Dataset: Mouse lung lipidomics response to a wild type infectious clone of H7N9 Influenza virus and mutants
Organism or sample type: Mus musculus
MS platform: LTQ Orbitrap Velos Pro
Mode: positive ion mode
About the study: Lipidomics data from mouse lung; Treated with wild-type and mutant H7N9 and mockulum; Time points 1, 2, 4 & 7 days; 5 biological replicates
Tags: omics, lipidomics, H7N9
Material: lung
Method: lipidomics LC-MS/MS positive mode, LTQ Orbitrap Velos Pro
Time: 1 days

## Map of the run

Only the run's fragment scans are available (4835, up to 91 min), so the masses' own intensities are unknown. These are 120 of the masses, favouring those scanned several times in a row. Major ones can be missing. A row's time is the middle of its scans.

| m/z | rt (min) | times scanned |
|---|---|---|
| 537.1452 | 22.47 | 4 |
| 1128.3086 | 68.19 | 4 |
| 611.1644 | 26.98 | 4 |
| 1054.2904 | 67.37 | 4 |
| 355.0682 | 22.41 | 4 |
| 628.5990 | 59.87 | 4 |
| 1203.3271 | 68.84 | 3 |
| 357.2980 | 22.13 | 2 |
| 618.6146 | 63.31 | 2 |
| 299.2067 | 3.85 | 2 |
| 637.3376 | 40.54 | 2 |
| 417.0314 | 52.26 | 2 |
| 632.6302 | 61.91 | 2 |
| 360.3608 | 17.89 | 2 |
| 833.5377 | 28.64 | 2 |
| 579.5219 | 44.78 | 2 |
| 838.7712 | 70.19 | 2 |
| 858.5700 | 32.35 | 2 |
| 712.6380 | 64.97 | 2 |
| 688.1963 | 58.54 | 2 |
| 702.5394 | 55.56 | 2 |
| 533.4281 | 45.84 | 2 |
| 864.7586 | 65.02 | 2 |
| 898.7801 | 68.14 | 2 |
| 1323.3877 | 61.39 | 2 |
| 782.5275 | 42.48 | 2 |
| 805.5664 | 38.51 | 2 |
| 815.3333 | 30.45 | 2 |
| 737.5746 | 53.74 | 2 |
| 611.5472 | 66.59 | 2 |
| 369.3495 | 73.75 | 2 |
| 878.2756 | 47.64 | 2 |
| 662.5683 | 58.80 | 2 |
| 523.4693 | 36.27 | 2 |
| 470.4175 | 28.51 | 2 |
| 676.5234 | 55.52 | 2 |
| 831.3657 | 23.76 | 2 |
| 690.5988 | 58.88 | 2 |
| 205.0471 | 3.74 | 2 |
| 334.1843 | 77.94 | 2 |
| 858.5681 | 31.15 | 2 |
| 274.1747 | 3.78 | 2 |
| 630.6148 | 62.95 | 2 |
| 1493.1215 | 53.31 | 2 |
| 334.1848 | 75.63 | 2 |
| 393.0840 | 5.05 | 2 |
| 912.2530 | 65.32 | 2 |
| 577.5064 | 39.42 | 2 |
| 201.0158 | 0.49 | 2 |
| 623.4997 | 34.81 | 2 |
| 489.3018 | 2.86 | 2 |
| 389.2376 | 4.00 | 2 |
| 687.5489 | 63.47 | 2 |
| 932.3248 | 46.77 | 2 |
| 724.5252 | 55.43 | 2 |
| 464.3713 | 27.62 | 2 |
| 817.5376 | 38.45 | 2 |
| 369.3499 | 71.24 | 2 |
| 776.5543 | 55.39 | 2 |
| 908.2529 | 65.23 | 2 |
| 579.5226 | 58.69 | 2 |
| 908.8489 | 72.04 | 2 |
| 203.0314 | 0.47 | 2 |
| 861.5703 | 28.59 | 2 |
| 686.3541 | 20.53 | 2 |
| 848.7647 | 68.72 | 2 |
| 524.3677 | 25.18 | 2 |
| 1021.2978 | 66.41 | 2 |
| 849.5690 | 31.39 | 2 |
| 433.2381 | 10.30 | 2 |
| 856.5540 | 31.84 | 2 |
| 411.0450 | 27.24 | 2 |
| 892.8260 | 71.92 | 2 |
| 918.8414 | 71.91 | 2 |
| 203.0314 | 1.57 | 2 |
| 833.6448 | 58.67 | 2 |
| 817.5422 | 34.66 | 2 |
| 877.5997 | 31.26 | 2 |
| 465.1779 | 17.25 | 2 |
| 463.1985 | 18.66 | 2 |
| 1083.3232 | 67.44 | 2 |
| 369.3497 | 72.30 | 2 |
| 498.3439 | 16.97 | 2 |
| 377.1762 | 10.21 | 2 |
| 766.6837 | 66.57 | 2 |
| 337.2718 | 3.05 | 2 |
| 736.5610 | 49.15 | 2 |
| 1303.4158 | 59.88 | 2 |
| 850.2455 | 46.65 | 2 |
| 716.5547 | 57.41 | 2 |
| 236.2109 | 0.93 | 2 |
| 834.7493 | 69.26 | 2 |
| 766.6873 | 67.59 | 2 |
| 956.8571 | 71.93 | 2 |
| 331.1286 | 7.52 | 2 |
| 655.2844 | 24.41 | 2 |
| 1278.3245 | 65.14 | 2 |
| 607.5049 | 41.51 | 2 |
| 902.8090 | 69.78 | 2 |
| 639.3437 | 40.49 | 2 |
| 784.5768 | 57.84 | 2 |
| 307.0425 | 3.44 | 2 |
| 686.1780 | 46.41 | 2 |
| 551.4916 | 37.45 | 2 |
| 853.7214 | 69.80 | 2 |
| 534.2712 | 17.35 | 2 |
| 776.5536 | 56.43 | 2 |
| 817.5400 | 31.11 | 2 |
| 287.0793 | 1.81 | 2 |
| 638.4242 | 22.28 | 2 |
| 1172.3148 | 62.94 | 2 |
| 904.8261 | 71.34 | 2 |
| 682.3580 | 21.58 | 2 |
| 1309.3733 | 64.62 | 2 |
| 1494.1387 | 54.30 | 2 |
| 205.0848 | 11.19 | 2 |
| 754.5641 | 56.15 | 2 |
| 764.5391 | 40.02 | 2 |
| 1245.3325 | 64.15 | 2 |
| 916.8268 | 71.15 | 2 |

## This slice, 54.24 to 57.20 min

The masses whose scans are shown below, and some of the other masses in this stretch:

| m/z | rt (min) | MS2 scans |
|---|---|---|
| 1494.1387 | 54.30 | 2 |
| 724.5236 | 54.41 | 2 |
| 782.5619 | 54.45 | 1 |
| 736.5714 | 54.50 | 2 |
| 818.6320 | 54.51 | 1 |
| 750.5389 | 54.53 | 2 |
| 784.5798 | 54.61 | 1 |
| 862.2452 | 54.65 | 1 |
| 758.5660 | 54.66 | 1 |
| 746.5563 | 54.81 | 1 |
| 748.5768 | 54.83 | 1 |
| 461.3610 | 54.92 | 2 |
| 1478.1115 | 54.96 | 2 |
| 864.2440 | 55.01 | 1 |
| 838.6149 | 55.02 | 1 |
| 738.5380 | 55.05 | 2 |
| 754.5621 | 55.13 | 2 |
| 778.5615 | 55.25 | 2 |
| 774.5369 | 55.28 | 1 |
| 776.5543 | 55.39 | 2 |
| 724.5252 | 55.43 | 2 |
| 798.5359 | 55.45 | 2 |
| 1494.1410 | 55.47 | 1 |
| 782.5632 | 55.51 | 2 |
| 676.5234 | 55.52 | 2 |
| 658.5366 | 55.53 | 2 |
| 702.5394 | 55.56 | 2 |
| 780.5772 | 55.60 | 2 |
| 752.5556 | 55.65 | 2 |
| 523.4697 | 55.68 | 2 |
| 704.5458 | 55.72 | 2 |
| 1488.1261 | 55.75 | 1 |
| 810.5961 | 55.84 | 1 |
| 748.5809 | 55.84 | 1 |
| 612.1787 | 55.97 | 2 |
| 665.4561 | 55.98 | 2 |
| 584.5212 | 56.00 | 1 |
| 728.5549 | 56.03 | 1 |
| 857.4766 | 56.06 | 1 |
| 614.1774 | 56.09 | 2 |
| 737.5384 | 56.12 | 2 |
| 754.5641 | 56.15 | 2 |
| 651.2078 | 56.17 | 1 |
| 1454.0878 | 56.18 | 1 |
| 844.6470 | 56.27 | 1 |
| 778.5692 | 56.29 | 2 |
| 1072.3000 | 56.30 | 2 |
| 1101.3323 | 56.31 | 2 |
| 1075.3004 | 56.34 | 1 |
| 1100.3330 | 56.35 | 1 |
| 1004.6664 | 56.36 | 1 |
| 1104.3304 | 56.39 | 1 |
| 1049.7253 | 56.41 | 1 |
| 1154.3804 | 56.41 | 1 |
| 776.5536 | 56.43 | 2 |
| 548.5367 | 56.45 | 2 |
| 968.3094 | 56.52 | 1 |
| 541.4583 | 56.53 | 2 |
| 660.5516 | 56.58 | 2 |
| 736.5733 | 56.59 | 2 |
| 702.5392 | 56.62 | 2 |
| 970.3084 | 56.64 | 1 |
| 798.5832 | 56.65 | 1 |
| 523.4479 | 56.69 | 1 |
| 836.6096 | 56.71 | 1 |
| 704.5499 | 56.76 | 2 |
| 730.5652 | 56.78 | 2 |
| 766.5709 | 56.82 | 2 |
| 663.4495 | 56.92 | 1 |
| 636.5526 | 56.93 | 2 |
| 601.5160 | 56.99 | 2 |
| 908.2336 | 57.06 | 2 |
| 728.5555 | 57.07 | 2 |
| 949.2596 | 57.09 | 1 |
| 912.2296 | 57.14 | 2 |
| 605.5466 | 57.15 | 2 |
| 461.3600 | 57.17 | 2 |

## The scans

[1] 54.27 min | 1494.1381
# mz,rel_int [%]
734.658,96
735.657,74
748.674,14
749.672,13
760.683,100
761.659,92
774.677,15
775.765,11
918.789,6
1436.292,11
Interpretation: Ion formula probably C80H164N2NaO16P2+. This ion alone may not settle the call. Some main peaks are unassigned, so the spectrum may be mixed.

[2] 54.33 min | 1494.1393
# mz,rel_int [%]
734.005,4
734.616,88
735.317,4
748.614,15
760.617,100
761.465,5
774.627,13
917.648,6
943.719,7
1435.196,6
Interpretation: Ion formula probably C80H164N2NaO16P2+. This ion alone may not settle the call. Some main peaks are unassigned, so the spectrum may be mixed.

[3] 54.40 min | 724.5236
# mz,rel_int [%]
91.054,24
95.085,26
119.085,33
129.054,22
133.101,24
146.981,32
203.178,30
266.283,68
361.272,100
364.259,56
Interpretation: Composition C41H75NO7P+; not identified further. Class: Glycerophospholipids.
Annotated peaks: 91.054 C7H7+; 95.085 C7H11+; 119.085 C9H11+; 129.054 C6H9O3+; 133.101 C10H13+; 203.178 C15H23+; 266.283 C18H36N+; 361.272 C23H37O3+; 364.259 C18H39NO4P+

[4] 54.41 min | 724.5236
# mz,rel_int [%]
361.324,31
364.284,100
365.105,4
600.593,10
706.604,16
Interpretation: Composition C41H75NO7P+; not identified further. Class: Glycerophospholipids. A better scan would help confirm this.
Annotated peaks: 364.284 C22H38NO3+

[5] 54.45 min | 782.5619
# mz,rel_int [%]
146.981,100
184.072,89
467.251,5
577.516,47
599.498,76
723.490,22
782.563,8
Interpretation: [M+Na]+ of PC 34:1, C42H82NO8P.
Annotated peaks: 146.981 C2H5NaO4P+; 467.251 C23H41NaO6P+; 599.498 C37H68NaO4+; 723.490 C39H73NaO8P+ (loss of C3H9N); 782.563 C42H82NNaO8P+ (precursor)

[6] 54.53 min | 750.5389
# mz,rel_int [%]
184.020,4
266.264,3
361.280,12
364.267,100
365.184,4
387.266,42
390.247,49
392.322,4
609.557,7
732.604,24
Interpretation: Ion formula probably C43H77NO7P+.

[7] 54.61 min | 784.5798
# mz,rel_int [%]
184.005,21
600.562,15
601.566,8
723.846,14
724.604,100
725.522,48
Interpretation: Ion formula probably C44H83NO8P+. A better scan would help confirm this.

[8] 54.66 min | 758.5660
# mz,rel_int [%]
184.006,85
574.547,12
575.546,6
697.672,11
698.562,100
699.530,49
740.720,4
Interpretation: Ion formula probably C42H81NO8P+. Class: Glycerophospholipids. A better scan would help confirm this.
Annotated peaks: 699.530 C40H76O7P+ (loss of C2H5NO)

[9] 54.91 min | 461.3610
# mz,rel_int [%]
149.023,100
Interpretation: Ion C29H49O4+, likely [M+H]+ of C29H48O4; structure open.
Annotated peaks: 149.023 C8H5O3+
Possible structures for C29H48O4 [M+H]+ (probability): 1-O-decyl 2-O-undecyl benzene-1,2-dicarboxylate, CCCCCCCCCCCOC(=O)c1ccccc1C(=O)OCCCCCCCCCC: 0.16; 2-henicosoxycarbonylbenzoic acid, CCCCCCCCCCCCCCCCCCCCCOC(=O)c1ccccc1C(=O)O: 0.10; 2-O-heptan-2-yl 1-O-tetradecyl benzene-1,2-dicarboxylate, CCCCCCCCCCCCCCOC(=O)c1ccccc1C(=O)OC(C)CCCCC: 0.03; other: 0.71

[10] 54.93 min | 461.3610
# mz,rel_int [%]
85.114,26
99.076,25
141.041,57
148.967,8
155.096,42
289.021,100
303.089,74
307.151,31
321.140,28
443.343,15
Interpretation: Composition C29H49O4+; not identified further. A better scan would help confirm this. Some main peaks are unassigned, so the spectrum may be mixed.

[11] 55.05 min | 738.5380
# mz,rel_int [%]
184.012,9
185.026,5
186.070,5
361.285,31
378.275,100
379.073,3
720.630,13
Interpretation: Ion formula probably C42H77NO7P+.
Annotated peaks: 361.285 C20H42O3P+; 378.275 C19H41NO4P+

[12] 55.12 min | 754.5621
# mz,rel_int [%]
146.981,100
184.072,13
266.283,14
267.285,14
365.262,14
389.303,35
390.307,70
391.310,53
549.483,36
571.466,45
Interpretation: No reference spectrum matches. Formula: undetermined.

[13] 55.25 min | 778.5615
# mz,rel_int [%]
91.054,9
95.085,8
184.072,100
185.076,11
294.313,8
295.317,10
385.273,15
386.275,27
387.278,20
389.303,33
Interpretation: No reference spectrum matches. Formula: undetermined. Small ions: 95.085 C7H11+, 91.054 C7H7+.

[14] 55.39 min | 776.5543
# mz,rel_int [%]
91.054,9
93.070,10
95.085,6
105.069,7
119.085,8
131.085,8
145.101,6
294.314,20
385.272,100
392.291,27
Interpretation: Composition C45H79NO7P+; not identified further. Class: Glycerophospholipids.
Annotated peaks: 91.054 C7H7+; 93.070 C7H9+; 95.085 C7H11+; 105.069 C8H9+; 119.085 C9H11+; 131.085 C10H11+; 145.101 C11H13+; 294.314 C20H40N+; 385.272 C25H37O3+; 392.291 C20H43NO4P+

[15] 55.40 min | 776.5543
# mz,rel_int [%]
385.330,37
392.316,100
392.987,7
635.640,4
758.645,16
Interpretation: Composition C45H79NO7P+; not identified further. A better scan would help confirm this.

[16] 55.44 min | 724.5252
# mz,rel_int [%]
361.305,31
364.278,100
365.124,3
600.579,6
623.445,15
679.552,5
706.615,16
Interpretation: Composition C41H75NO7P+; not identified further. A better scan would help confirm this.

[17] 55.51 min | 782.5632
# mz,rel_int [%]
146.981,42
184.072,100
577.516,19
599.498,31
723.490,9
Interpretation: Composition C42H82NNaO8P+; not identified further. Class: Glycerophospholipids.
Annotated peaks: 146.981 C2H5NaO4P+; 599.498 C37H68NaO4+; 723.490 C39H73NaO8P+ (loss of C3H9N)

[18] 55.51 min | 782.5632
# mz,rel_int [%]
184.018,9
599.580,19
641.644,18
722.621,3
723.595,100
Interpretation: Composition C42H82NNaO8P+; not identified further. A better scan would help confirm this.

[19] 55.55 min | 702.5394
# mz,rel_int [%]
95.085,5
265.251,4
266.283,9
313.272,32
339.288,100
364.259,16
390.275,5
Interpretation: Composition C39H77NO7P+; not identified further. Class: Glycerophospholipids.
Annotated peaks: 95.085 C7H11+; 266.283 C18H36N+; 313.272 C19H37O3+; 339.288 C21H39O3+; 364.259 C18H39NO4P+; 390.275 C20H41NO4P+

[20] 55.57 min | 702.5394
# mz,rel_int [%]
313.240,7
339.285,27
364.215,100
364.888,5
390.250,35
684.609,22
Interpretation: Ion formula probably C39H77NO7P+. Class: Glycerophospholipids.
Annotated peaks: 364.215 C21H33O3P+•

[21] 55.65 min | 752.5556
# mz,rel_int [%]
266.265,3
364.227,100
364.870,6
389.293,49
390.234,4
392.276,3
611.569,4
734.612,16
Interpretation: Ion formula probably C43H79NO7P+.

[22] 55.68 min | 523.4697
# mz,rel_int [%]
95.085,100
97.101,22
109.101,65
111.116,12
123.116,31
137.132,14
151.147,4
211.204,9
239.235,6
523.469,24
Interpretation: Ion formula probably C33H63O4+.
Annotated peaks: 95.085 C7H11+; 97.101 C7H13+; 109.101 C8H13+; 111.116 C8H15+; 123.116 C9H15+; 137.132 C10H17+; 151.147 C11H19+; 211.204 C14H27O+; 239.235 C16H31O+; 523.469 C33H63O4+ (precursor)

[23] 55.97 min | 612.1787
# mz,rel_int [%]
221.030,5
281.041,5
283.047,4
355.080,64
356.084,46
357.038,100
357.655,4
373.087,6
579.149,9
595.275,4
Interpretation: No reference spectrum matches. Candidate ion formulas, none certain: C29H30N3O12+ 0.11.

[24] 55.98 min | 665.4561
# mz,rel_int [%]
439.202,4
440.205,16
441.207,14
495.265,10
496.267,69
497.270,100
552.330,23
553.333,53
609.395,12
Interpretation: Ion formula probably C42H64O4P+. What was isolated is the M+2 isotope of that ion.

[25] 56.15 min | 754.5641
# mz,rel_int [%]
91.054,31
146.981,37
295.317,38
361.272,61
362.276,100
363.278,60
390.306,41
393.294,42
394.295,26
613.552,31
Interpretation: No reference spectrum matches. Formula: undetermined. Small ions: 91.054 C7H7+. Commonly read as 91.054 (benzyl or tropylium), though other structures fit.

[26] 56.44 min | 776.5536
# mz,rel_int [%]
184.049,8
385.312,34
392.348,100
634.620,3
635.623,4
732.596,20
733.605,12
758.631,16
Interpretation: Composition C45H79NO7P+; not identified further. A better scan would help confirm this.

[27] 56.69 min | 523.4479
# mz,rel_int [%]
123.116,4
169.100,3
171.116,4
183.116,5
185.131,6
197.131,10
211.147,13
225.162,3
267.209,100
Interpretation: Composition C36H59O2+; not identified further.
Annotated peaks: 171.116 C13H15+; 183.116 C14H15+; 185.131 C14H17+; 197.131 C15H17+; 211.147 C16H19+; 267.209 C20H27+

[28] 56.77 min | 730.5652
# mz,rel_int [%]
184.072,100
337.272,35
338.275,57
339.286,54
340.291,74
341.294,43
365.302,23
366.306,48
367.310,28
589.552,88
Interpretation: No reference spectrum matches. Formula: undetermined.

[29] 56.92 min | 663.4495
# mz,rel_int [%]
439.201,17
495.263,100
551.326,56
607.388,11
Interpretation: C42H63O4P, seen as [M+H]+. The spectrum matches Tris(2,4-di-tert-butylphenyl)phosphate, CC(C)(C)c1ccc(OP(=O)(Oc2ccc(C(C)(C)C)cc2C(C)(C)C)Oc2ccc(C(C)(C)C)cc2C(C)(C)C)c(C(C)(C)C)c1 (MSI level 2). (Organic phosphoric acids and derivatives).
Annotated peaks: 439.201 C26H32O4P+; 495.263 C30H40O4P+; 551.326 C34H48O4P+; 607.388 C38H56O4P+ (loss of C4H8)

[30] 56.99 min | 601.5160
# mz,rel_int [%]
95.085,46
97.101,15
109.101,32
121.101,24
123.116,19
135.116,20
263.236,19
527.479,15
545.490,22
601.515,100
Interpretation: Ion C39H69O4+, likely [M+H-H2O]+ of C39H70O5; structure open.
Annotated peaks: 95.085 C7H11+; 97.101 C7H13+; 109.101 C8H13+; 121.101 C9H13+; 123.116 C9H15+; 135.116 C10H15+; 263.236 C18H31O+; 527.479 C36H63O2+ (loss of C3H6O2); 545.490 C36H65O3+ (loss of C3H4O); 601.515 C39H69O4+ (precursor)

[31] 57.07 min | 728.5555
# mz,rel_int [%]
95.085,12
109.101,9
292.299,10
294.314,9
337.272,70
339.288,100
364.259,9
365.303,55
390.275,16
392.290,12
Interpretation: Ion C41H79NO7P+, likely [M+H]+ of C41H78NO7P; structure open. Class: Glycerophospholipids.
Annotated peaks: 95.085 C7H11+; 109.101 C8H13+; 292.299 C20H38N+; 294.314 C20H40N+; 337.272 C21H37O3+; 339.288 C21H39O3+; 364.259 C18H39NO4P+; 365.303 C23H41O3+; 390.275 C20H41NO4P+; 392.290 C20H43NO4P+

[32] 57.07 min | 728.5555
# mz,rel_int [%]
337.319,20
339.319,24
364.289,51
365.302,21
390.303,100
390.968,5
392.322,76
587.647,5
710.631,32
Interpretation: Ion formula probably C41H79NO7P+. A better scan would help confirm this.

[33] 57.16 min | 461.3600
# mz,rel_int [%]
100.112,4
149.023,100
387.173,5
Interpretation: Ion C29H49O4+, likely [M+H]+ of C29H48O4; structure open. Class: Benzene and substituted derivatives.
Annotated peaks: 149.023 C8H5O3+
Possible structures for C29H48O4 [M+H]+ (probability): 1-O-decyl 2-O-undecyl benzene-1,2-dicarboxylate, CCCCCCCCCCCOC(=O)c1ccccc1C(=O)OCCCCCCCCCC: 0.16; 2-henicosoxycarbonylbenzoic acid, CCCCCCCCCCCCCCCCCCCCCOC(=O)c1ccccc1C(=O)O: 0.10; 2-O-heptan-2-yl 1-O-tetradecyl benzene-1,2-dicarboxylate, CCCCCCCCCCCCCCOC(=O)c1ccccc1C(=O)OC(C)CCCCC: 0.03; other: 0.71

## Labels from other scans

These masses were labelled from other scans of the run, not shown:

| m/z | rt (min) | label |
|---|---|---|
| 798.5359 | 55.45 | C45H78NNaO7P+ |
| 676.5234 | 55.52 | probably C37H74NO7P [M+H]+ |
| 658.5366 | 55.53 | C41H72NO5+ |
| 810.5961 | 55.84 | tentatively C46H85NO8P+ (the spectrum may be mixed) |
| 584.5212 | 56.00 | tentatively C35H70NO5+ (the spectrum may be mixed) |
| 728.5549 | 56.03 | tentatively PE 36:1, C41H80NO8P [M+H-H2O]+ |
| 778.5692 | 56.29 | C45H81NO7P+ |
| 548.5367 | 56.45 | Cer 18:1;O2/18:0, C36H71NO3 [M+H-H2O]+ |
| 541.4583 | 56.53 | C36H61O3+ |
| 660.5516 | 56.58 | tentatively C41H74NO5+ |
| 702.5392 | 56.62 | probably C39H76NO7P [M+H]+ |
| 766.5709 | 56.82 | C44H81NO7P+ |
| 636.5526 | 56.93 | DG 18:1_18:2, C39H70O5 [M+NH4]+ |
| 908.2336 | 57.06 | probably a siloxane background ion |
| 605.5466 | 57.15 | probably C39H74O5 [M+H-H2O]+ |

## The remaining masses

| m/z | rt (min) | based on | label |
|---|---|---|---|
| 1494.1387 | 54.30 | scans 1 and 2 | tentatively C80H164N2NaO16P2+ (the spectrum may be mixed) |
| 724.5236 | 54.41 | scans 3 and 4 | C41H75NO7P+ |
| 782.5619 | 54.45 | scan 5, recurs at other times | PC 34:1, C42H82NO8P [M+Na]+ (perhaps background, or a peak's tail) |
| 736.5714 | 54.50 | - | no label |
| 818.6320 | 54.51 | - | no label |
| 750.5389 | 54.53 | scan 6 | tentatively C43H77NO7P+ |
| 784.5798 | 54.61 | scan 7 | tentatively C44H83NO8P+ |
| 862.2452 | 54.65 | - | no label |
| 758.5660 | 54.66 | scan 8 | tentatively C42H81NO8P+ |
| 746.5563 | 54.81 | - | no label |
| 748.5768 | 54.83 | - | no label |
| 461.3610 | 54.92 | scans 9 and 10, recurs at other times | probably C29H48O4 [M+H]+ (perhaps background, or a peak's tail) |
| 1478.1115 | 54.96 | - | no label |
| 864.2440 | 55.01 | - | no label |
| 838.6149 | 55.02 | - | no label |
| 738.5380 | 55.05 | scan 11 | tentatively C42H77NO7P+ |
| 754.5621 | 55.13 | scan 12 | no label |
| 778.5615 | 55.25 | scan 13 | no label |
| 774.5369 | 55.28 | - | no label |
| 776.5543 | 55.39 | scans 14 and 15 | C45H79NO7P+ |
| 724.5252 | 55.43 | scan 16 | probably C41H75NO7P+ |
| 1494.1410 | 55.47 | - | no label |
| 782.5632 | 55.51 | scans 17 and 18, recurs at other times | C42H82NNaO8P+ (perhaps background, or a peak's tail) |
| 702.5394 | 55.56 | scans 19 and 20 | C39H77NO7P+ |
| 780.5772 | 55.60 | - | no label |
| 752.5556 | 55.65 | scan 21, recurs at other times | tentatively C43H79NO7P+ (perhaps background, or a peak's tail) |
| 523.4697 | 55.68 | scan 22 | tentatively C33H63O4+ |
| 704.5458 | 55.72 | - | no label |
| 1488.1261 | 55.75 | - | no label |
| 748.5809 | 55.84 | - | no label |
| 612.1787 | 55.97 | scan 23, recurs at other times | no label (perhaps background, or a peak's tail) |
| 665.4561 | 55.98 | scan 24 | perhaps an isotope peak of C42H64O4P+ |
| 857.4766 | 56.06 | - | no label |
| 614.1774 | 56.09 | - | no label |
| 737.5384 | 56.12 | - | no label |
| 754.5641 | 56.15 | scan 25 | no label |
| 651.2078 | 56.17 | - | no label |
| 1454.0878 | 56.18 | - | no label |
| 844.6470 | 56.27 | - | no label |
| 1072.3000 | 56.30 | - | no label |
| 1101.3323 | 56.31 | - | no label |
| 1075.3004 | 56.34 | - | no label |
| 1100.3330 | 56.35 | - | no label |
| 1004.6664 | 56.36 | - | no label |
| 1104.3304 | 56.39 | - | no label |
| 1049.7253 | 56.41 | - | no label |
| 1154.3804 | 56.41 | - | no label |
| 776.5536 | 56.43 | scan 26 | probably C45H79NO7P+ |
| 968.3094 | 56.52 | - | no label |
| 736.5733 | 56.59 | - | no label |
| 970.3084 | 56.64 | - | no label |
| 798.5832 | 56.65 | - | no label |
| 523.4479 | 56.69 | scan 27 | C36H59O2+ |
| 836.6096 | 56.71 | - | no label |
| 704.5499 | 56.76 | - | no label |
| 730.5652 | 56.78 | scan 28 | no label |
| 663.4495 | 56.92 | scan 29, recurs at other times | putatively Tris(2,4-di-tert-butylphenyl)phosphate, C42H63O4P [M+H]+, usually a lab contaminant (perhaps background, or a peak's tail) |
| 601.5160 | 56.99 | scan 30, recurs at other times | probably C39H70O5 [M+H-H2O]+ (perhaps background, or a peak's tail) |
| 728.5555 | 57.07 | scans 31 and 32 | probably C41H78NO7P [M+H]+ |
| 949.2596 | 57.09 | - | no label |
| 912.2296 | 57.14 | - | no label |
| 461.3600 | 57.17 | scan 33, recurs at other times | probably C29H48O4 [M+H]+ (perhaps background, or a peak's tail) |